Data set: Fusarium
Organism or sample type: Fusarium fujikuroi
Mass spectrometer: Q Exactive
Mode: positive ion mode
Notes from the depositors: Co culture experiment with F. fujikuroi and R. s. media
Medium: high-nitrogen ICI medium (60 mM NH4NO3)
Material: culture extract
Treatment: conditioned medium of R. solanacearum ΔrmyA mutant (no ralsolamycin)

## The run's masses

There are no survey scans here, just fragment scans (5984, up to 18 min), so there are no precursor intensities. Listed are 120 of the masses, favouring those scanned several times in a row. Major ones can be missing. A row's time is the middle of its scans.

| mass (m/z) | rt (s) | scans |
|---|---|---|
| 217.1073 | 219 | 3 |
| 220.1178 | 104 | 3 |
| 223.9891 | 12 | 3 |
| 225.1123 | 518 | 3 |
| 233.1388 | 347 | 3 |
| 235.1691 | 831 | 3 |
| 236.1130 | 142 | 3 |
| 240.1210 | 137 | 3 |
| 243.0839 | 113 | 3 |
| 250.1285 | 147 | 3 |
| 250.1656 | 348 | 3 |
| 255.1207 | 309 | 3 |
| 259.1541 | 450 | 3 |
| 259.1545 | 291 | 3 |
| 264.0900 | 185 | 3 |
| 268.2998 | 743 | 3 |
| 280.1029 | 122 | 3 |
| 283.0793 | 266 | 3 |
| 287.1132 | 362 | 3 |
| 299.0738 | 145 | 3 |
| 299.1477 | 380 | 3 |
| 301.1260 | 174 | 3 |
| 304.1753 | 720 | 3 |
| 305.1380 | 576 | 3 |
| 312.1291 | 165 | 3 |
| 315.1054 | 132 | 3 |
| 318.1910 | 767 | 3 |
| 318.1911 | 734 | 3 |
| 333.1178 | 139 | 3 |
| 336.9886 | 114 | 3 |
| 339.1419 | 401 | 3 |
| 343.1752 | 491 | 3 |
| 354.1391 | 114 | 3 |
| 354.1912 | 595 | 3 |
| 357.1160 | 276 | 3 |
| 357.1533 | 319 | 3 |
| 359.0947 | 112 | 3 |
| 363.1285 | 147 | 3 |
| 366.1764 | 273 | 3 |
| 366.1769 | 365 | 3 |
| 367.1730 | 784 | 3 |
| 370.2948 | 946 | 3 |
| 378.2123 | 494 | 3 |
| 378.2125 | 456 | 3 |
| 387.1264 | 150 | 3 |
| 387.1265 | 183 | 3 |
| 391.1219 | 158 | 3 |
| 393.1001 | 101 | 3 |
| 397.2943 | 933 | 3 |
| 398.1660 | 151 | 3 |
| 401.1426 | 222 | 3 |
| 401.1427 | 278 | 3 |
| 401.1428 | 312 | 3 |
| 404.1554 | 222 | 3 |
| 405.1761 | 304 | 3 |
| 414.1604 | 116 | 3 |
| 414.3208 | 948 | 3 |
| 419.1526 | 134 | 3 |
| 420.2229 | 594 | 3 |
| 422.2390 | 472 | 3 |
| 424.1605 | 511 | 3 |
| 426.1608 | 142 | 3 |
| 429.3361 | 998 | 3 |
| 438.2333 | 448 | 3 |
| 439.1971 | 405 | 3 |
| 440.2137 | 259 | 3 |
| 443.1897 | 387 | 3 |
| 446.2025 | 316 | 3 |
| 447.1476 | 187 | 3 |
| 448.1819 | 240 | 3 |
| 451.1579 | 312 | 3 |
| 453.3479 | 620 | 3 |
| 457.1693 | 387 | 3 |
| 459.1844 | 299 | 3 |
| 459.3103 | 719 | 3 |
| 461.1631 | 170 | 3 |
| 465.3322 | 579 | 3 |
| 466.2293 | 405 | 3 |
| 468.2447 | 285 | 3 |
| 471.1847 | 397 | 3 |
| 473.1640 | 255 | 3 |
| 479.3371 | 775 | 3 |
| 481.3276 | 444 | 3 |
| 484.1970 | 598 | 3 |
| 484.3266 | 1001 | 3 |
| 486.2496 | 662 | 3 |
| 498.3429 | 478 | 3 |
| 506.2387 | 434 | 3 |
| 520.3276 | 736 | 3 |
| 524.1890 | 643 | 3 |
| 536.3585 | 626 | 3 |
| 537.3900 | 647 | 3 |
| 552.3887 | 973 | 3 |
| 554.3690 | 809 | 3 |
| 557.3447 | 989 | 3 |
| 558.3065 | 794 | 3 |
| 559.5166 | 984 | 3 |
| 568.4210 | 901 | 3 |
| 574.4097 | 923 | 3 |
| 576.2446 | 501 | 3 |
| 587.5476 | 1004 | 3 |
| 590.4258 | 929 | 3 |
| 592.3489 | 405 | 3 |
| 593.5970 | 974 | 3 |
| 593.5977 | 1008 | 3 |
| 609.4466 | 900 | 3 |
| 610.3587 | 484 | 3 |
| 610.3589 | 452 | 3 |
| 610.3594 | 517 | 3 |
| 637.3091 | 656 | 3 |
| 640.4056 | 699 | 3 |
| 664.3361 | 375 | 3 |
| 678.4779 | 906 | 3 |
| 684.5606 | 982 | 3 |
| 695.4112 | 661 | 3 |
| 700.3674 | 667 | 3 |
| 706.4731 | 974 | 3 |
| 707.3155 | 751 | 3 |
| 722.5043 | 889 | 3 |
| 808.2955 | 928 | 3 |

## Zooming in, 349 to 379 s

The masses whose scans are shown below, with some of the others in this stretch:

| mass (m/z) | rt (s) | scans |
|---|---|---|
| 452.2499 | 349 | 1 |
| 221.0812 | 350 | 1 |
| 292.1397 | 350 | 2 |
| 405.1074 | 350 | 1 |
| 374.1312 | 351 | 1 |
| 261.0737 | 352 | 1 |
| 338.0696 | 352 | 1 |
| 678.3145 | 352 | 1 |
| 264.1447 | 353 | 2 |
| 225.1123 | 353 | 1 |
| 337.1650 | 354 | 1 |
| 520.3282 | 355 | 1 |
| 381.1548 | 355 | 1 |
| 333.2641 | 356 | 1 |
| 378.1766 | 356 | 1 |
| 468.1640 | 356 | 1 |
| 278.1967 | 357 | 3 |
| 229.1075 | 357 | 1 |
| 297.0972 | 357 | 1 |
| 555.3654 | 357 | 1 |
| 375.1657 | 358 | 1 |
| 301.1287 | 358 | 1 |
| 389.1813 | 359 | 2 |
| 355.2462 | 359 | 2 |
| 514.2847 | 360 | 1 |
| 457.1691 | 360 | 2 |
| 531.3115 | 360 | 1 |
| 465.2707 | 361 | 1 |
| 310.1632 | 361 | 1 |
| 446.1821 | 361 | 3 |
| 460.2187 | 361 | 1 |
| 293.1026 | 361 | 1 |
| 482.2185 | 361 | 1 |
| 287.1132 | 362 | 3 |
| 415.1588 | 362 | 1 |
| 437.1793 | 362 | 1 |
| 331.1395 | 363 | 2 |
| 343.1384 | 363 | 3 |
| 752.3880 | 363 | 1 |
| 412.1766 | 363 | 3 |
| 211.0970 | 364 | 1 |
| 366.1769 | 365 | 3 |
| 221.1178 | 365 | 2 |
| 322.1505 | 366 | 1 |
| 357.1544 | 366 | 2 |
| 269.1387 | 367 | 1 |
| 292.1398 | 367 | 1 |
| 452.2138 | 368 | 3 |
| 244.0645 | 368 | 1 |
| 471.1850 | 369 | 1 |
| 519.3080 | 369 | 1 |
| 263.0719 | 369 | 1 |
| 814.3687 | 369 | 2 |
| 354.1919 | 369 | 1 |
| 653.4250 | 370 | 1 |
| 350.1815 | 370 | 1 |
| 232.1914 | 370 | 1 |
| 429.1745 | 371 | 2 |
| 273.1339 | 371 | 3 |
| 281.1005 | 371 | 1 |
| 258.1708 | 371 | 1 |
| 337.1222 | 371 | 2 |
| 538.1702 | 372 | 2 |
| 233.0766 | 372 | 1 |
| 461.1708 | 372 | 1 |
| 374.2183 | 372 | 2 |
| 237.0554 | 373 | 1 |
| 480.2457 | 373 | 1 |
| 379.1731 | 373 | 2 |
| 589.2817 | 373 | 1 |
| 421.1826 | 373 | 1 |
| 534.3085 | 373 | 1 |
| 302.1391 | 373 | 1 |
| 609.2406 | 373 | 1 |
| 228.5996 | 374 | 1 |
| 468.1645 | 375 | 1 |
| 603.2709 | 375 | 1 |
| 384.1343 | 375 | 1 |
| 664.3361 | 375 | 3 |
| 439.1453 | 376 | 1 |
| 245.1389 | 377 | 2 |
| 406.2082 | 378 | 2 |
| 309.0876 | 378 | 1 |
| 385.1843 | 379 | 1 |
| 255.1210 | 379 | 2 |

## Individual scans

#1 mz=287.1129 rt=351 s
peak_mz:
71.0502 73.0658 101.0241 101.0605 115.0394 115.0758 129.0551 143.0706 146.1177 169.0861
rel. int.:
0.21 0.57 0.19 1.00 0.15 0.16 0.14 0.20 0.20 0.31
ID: Low-mass fragments fit 115.0394 C5H7O3+, 101.0605 C5H9O2+, 101.0241 C4H5O3+, 73.0658 C4H9O+, 71.0502 C4H7O+. Formula candidates: C14H15N4O3+ 0.17.

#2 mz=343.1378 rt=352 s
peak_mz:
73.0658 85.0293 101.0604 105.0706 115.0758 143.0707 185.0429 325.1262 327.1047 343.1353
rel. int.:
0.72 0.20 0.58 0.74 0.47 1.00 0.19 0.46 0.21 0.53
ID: Low-mass fragments fit 105.0706 C8H9+, 101.0604 C5H9O2+, 85.0293 C4H5O2+, 73.0658 C4H9O+. Formula candidates: C14H24NaO8+ 0.40.

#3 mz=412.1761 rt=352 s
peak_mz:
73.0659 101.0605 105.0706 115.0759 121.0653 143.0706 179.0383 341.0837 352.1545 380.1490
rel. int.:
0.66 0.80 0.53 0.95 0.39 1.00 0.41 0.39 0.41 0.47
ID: Formula candidates: C23H26NO6+ 0.67. Top candidate: [M+H]+ of C23H25NO6. Assuming C23H26NO6+: fragments: 380.1490 C22H22NO5+, 352.1545 C21H22NO4+, 121.0653 C8H9O+, 115.0759 C6H11O2+, 105.0706 C8H9+, 101.0605 C5H9O2+, 73.0659 C4H9O+.

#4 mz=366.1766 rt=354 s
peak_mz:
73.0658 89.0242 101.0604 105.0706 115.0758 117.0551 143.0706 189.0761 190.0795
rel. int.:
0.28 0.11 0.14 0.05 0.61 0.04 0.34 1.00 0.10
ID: Low-mass fragments fit 101.0604 C5H9O2+, 89.0242 C3H5O3+, 73.0658 C4H9O+.

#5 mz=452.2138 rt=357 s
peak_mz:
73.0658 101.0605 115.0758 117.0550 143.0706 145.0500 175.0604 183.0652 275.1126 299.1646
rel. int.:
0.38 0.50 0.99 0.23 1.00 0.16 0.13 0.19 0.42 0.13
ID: Low-mass fragments fit 117.0550 C5H9O3+, 101.0605 C5H9O2+, 73.0658 C4H9O+. Formula candidates: C19H34NO11+ 0.32.

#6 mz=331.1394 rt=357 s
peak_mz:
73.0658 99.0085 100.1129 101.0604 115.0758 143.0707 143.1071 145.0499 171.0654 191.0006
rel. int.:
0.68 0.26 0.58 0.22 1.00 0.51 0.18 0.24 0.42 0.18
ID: Low-mass fragments fit 101.0604 C5H9O2+, 100.1129 C6H14N+, 99.0085 C4H3O3+, 73.0658 C4H9O+. Formula candidates: C16H19N4O4+ 0.31.

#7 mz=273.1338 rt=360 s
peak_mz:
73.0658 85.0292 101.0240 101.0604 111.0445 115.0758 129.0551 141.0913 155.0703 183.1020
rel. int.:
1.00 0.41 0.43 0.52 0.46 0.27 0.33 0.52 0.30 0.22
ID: Mass differences fit C5H8O4 to 141.0913. Formula candidates: C13H21O6+ 0.82. Top candidate: [M+H]+ of C13H20O6. Assuming C13H21O6+: assigned ions: 183.1020 C10H15O3+, 155.0703 C8H11O3+, 141.0913 C8H13O2+, 129.0551 C6H9O3+, 115.0758 C6H11O2+, 111.0445 C6H7O2+, 101.0604 C5H9O2+, 101.0240 C4H5O3+, 85.0292 C4H5O2+, 73.0658 C4H9O+.

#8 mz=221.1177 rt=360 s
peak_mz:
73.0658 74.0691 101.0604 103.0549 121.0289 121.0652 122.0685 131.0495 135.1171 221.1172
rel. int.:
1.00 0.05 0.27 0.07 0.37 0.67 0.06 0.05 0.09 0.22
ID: Ion formula probably C13H17O3+. The call may need more than this one scan.
Peak formulas, by exact mass:
- 73.0658: C4H9O+
- 101.0604: C5H9O2+
- 103.0549: C8H7+
- 121.0289: C7H5O2+
- 121.0652: C8H9O+
- 131.0495: C9H7O+ (C4H10O2 lost)
- 135.1171: C10H15+ (C3H2O3 lost)
- 221.1172: C13H17O3+ (precursor)

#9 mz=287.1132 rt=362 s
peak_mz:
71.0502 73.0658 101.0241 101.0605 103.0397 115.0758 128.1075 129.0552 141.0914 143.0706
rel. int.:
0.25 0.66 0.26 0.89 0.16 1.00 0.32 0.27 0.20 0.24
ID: Ion formula probably C14H15N4O3+. The call may need more than this one scan.
Peak formulas, by exact mass:
- 71.0502: C4H7O+
- 73.0658: C4H9O+
- 101.0241: C4H5O3+
- 101.0605: C5H9O2+
- 103.0397: C4H7O3+
- 115.0758: C6H11O2+
- 129.0552: C6H9O3+
Possible structures for C14H14N4O3 [M+H]+ (probability):
- 10-(2-hydroxyethyl)-7,8-dimethylbenzo[g]pteridine-2,4-dione, Cc1cc2nc3c(=O)[nH]c(=O)nc-3n(CCO)c2cc1C, p=29%
- other, p=71%

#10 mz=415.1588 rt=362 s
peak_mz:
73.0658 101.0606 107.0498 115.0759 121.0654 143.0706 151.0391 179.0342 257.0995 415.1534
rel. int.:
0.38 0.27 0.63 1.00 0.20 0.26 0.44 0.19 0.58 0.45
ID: Low-mass fragments fit 101.0606 C5H9O2+, 73.0658 C4H9O+.

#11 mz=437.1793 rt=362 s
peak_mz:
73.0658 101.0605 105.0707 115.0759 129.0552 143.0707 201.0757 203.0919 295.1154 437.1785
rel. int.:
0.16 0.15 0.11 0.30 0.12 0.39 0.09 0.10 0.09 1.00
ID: Low-mass fragments fit 105.0707 C8H9+, 101.0605 C5H9O2+, 73.0658 C4H9O+.

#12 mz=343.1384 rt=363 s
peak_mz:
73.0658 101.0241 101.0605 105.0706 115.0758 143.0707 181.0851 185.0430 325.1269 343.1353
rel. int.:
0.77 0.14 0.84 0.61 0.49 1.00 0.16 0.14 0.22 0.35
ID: Ion formula probably C16H23O8+. This scan alone may not settle the call.
Peak formulas, by exact mass:
- 73.0658: C4H9O+
- 101.0241: C4H5O3+
- 101.0605: C5H9O2+
- 105.0706: C8H9+
- 115.0758: C6H11O2+

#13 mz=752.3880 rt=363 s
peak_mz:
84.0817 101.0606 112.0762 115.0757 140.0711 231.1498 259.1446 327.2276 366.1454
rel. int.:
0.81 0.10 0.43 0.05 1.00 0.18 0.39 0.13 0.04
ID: Low-mass fragments fit 101.0606 C5H9O2+, 84.0817 C5H10N+. Commonly read as 84.0817 (lysine or pipecolate immonium), though other structures fit.

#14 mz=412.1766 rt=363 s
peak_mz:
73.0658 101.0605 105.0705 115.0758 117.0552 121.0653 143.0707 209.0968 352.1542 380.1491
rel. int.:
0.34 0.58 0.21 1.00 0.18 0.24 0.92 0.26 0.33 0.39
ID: Mass differences fit C8H13NO5 to 209.0968. Low-mass fragments fit 117.0552 C5H9O3+, 105.0705 C8H9+, 101.0605 C5H9O2+, 73.0658 C4H9O+. Formula candidates: C23H26NO6+ 0.45.

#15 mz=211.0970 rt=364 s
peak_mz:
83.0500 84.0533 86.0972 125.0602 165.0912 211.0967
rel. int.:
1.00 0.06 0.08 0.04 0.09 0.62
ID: C11H15O4+; most likely C11H14O4 as [M+H]+. No structure assigned.
Peak formulas, by exact mass:
- 83.0500: C5H7O+
- 125.0602: C7H9O2+ (C4H6O2 lost)
- 165.0912: C10H13O2+ (CH2O2 lost)
- 211.0967: C11H15O4+ (precursor)

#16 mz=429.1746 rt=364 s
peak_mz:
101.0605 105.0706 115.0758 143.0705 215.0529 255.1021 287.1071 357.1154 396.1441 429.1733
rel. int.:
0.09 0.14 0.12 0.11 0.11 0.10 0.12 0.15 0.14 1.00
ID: Mass differences fit C12H20O10 to 105.0706. Low-mass fragments fit 105.0706 C8H9+, 101.0605 C5H9O2+.

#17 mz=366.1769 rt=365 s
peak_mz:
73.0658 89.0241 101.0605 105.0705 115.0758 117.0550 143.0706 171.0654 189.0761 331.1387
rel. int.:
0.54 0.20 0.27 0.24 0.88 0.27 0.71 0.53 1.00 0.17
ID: Low-mass fragments fit 117.0550 C5H9O3+, 105.0705 C8H9+, 101.0605 C5H9O2+, 89.0241 C3H5O3+, 73.0658 C4H9O+.

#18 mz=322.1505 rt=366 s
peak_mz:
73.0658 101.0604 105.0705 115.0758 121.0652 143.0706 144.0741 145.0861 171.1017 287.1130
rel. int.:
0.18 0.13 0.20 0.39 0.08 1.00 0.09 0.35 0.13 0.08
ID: Ion formula probably C13H24NO8+.
Peak formulas, by exact mass:
- 73.0658: C4H9O+
- 101.0604: C5H9O2+
- 105.0705: C8H9+
- 115.0758: C6H11O2+
- 121.0652: C8H9O+
- 145.0861: C7H13O3+
- 171.1017: C9H15O3+
- 287.1130: C13H19O7+ (H2O + NH3 lost)

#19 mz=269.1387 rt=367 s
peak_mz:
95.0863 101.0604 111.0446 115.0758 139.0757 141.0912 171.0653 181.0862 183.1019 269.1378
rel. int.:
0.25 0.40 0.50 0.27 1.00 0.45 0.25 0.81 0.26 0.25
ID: C14H21O5+; most likely C14H20O5 as [M+H]+. No structure assigned.
Peak formulas, by exact mass:
- 95.0863: C7H11+
- 101.0604: C5H9O2+
- 111.0446: C6H7O2+
- 115.0758: C6H11O2+
- 139.0757: C8H11O2+
- 141.0912: C8H13O2+
- 171.0653: C8H11O4+ (C6H10O lost)
- 181.0862: C10H13O3+ (C4H8O2 lost)
- 183.1019: C10H15O3+ (C4H6O2 lost)
- 269.1378: C14H21O5+ (precursor)

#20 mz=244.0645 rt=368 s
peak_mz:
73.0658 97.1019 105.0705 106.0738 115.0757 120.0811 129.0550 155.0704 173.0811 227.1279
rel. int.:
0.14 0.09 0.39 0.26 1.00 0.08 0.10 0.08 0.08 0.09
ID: Low-mass fragments fit 120.0811 C8H10N+, 105.0705 C8H9+, 97.1019 C7H13+, 73.0658 C4H9O+. Formula candidates: C10H14NO4S+ 0.36.

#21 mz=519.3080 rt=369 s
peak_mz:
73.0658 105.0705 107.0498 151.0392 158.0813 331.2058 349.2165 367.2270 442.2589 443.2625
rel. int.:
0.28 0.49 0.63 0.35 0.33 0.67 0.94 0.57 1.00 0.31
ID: Low-mass fragments fit 105.0705 C8H9+, 73.0658 C4H9O+.

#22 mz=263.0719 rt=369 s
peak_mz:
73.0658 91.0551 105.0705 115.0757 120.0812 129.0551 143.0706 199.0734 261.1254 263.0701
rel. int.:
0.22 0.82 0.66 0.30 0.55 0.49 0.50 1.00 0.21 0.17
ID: Low-mass fragments fit 120.0812 C8H10N+, 105.0705 C8H9+, 91.0551 C7H7+, 73.0658 C4H9O+. Commonly read as 120.0812 (phenylalanine immonium), 91.0551 (benzyl or tropylium), though other structures fit.

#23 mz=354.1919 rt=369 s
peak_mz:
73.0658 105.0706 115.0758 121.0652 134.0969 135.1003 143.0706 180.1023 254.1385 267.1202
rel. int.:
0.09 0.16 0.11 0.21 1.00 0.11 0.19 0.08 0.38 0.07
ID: Formula candidates: C18H28NO6+ 0.89. Top candidate: [M+H]+ of C18H27NO6. Assuming C18H28NO6+: peaks explained: 254.1385 C13H20NO4+, 180.1023 C10H14NO2+, 134.0969 C9H12N+, 121.0652 C8H9O+, 115.0758 C6H11O2+, 105.0706 C8H9+, 73.0658 C4H9O+.

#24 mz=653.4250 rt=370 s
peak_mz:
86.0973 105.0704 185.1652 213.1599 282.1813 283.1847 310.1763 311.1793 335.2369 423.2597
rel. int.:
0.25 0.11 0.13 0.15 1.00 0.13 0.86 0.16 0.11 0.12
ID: Low-mass fragments fit 105.0704 C8H9+, 86.0973 C5H12N+. Commonly read as 86.0973 (leucine or isoleucine immonium), though other structures fit.

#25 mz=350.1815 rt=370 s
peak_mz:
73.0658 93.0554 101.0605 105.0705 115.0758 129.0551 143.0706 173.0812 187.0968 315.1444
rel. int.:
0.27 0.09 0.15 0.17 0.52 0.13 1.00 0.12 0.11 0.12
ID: C15H28NO8+; most likely C15H24O8 as [M+NH4]+. No structure assigned.
Peak formulas, by exact mass:
- 73.0658: C4H9O+
- 93.0554: C3H9O3+
- 101.0605: C5H9O2+
- 105.0705: C8H9+
- 115.0758: C6H11O2+
- 129.0551: C6H9O3+
- 173.0812: C8H13O4+
- 187.0968: C9H15O4+
- 315.1444: C15H23O7+ (H2O + NH3 lost)

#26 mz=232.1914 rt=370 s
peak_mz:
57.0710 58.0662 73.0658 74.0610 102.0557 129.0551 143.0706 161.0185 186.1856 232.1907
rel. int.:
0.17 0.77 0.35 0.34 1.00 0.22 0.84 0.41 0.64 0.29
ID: Ion formula probably C12H26NO3+.
Peak formulas, by exact mass:
- 57.0710: C4H9+
- 58.0662: C3H8N+
- 73.0658: C4H9O+
- 74.0610: C3H8NO+
- 102.0557: C4H8NO2+
- 186.1856: C11H24NO+ (CH2O2 lost)
- 232.1907: C12H26NO3+ (precursor)

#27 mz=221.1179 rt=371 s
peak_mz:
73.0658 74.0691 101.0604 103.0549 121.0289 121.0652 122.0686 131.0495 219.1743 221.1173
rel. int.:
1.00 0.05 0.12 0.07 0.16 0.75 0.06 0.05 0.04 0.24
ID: Formula candidates: C13H17O3+ 0.56. Assuming C13H17O3+: assigned ions: 131.0495 C9H7O+, 121.0652 C8H9O+, 121.0289 C7H5O2+, 103.0549 C8H7+, 101.0604 C5H9O2+, 73.0658 C4H9O+.

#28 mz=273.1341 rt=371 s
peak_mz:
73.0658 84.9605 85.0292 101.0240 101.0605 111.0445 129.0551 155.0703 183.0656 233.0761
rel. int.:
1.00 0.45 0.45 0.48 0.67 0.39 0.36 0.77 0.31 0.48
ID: Low-mass fragments fit 101.0605 C5H9O2+, 101.0240 C4H5O3+, 85.0292 C4H5O2+, 73.0658 C4H9O+.

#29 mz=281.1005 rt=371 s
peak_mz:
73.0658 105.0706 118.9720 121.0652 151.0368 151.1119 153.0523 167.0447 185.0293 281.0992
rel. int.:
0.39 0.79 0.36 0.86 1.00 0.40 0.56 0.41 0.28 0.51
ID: Low-mass fragments fit 105.0706 C8H9+, 73.0658 C4H9O+.

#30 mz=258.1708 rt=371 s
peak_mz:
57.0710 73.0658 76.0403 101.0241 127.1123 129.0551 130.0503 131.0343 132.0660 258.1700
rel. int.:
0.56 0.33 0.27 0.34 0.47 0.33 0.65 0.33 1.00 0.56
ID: Low-mass fragments fit 132.0660 C5H10NO3+, 130.0503 C5H8NO3+, 101.0241 C4H5O3+, 76.0403 C2H6NO2+, 73.0658 C4H9O+, 57.0710 C4H9+.

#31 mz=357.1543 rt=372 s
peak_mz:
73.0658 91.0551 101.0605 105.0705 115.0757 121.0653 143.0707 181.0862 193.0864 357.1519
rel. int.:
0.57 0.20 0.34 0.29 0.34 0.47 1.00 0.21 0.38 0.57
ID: Formula candidates: C17H25O8+ 0.65. Top candidate: [M+H]+ of C17H24O8. Assuming C17H25O8+: peaks explained: 193.0864 C11H13O3+, 181.0862 C10H13O3+, 121.0653 C8H9O+, 115.0757 C6H11O2+, 105.0705 C8H9+, 101.0605 C5H9O2+, 91.0551 C7H7+, 73.0658 C4H9O+.

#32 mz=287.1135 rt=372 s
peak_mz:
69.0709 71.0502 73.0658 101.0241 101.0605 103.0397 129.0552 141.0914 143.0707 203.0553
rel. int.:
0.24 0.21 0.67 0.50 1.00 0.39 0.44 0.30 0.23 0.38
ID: Formula candidates: C13H19O7+ 0.58; C14H15N4O3+ 0.20. Top candidate: [M+H]+ of C13H18O7. Assuming C13H19O7+: assigned product ions: 203.0553 C8H11O6+, 141.0914 C8H13O2+, 129.0552 C6H9O3+, 103.0397 C4H7O3+, 101.0605 C5H9O2+, 101.0241 C4H5O3+, 73.0658 C4H9O+, 71.0502 C4H7O+, 69.0709 C5H9+.

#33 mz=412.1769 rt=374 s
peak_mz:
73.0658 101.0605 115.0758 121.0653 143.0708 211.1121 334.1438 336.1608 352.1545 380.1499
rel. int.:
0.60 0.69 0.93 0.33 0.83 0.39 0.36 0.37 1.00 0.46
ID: Ion formula probably C23H26NO6+. This scan alone may not settle the call.
Peak formulas, by exact mass:
- 73.0658: C4H9O+
- 101.0605: C5H9O2+
- 115.0758: C6H11O2+
- 121.0653: C8H9O+
- 211.1121: C15H15O+
- 334.1438: C21H20NO3+ (C2H6O3 lost)
- 336.1608: C21H22NO3+ (C2H4O3 lost)
- 352.1545: C21H22NO4+ (C2H4O2 lost)
- 380.1499: C22H22NO5+ (CH4O lost)

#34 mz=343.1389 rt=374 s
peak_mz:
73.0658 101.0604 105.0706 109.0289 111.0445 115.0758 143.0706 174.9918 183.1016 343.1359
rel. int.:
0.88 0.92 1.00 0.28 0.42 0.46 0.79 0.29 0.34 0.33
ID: Ion formula probably C16H23O8+. This scan alone may not settle the call.
Peak formulas, by exact mass:
- 73.0658: C4H9O+
- 101.0604: C5H9O2+
- 105.0706: C8H9+
- 109.0289: C6H5O2+
- 111.0445: C6H7O2+
- 115.0758: C6H11O2+
- 183.1016: C10H15O3+

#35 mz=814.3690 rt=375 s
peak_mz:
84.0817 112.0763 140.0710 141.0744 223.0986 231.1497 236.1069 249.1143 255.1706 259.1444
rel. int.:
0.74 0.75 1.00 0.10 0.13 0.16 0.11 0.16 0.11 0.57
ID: Low-mass fragments fit 84.0817 C5H10N+. Commonly read as 84.0817 (lysine or pipecolate immonium), though other structures fit.

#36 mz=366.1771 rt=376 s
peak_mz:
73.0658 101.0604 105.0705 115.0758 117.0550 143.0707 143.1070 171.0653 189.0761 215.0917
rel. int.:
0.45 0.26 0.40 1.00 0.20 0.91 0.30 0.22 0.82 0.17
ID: Low-mass fragments fit 117.0550 C5H9O3+, 105.0705 C8H9+, 101.0604 C5H9O2+, 73.0658 C4H9O+.

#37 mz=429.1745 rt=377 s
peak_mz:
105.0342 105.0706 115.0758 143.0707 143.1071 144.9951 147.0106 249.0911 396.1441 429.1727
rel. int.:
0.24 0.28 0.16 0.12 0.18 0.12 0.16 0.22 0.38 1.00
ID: Mass differences fit C12H20O10 to 105.0706. Low-mass fragments fit 105.0706 C8H9+.

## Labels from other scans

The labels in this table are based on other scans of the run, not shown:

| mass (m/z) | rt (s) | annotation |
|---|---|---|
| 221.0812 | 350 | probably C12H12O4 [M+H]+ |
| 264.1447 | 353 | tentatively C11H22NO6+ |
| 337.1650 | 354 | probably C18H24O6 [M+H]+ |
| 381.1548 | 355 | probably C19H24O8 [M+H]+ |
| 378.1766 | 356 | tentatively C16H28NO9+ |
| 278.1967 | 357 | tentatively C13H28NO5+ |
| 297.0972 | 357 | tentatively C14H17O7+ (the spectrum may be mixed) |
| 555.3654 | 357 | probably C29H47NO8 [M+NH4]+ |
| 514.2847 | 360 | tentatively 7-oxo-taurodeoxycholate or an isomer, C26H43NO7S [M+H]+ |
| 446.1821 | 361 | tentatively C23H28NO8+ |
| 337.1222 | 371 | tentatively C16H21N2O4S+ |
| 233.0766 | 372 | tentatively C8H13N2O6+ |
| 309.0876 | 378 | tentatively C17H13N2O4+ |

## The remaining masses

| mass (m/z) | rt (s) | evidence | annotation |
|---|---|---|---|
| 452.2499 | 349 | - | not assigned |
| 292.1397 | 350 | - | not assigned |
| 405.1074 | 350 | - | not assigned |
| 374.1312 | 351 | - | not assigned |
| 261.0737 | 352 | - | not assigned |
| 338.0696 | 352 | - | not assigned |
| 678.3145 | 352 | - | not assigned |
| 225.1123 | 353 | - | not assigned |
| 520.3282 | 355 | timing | probably [M+H-H2O]+ of the molecule that gives 555.3654 (C29H47NO8) |
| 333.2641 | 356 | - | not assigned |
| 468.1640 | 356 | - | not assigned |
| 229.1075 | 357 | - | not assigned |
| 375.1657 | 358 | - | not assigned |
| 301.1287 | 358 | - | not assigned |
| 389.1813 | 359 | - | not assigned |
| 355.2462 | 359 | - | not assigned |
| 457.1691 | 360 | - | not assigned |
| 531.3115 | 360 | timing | probably [M+NH4]+ of the molecule that gives 514.2847 (tentatively 7-oxo-taurodeoxycholate or an isomer) |
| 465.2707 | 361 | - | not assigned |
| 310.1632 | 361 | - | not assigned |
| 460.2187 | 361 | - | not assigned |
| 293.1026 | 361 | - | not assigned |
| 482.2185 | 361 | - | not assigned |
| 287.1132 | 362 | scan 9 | tentatively C14H15N4O3+ |
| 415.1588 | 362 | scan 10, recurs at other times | not assigned (perhaps background, or a peak's tail) |
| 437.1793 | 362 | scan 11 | not assigned |
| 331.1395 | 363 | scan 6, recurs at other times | not assigned (perhaps background, or a peak's tail) |
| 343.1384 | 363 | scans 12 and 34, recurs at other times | tentatively C16H23O8+ (perhaps background, or a peak's tail) |
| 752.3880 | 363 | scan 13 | not assigned |
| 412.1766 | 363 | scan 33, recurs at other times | tentatively C23H26NO6+ (perhaps background, or a peak's tail) |
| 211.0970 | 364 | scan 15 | probably C11H14O4 [M+H]+ |
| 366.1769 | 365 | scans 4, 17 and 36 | not assigned |
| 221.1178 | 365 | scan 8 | tentatively C13H17O3+ |
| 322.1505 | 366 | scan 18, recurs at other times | tentatively C13H24NO8+ (perhaps background, or a peak's tail) |
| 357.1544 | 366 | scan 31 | not assigned |
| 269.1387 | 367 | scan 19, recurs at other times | probably C14H20O5 [M+H]+ (perhaps background, or a peak's tail) |
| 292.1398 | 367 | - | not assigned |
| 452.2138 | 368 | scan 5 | not assigned |
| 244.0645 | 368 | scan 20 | not assigned |
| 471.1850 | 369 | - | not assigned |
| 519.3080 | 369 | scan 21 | not assigned |
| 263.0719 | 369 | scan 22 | not assigned |
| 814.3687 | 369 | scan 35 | not assigned |
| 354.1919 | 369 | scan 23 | not assigned |
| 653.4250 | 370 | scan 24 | not assigned |
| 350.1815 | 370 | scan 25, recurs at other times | probably C15H24O8 [M+NH4]+ (perhaps background, or a peak's tail) |
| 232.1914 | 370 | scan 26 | tentatively C12H26NO3+ |
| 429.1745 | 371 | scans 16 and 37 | not assigned |
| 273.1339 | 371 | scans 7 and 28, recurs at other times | not assigned (perhaps background, or a peak's tail) |
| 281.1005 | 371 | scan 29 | not assigned |
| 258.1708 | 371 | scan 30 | not assigned |
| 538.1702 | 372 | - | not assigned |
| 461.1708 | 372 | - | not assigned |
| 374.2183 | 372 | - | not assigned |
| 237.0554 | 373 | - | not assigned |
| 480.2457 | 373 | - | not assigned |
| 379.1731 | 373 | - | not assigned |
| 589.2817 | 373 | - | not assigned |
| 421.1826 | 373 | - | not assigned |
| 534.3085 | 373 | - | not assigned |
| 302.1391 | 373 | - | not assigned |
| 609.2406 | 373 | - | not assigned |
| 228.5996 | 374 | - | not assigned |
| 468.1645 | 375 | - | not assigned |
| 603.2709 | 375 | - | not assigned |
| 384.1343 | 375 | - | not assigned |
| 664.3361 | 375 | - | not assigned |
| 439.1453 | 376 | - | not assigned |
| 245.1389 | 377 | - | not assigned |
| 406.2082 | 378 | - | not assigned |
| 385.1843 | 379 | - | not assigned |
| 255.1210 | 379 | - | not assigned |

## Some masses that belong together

- At 357 s, 2 masses probably come from one molecule, C29H47NO8: 555.3654 [M+NH4]+ and 520.3282 [M+H-H2O]+.
- At 360 s, 2 masses probably come from one molecule, tentatively 7-oxo-taurodeoxycholate or an isomer (C26H43NO7S): 514.2847 [M+H]+ and 531.3115 [M+NH4]+.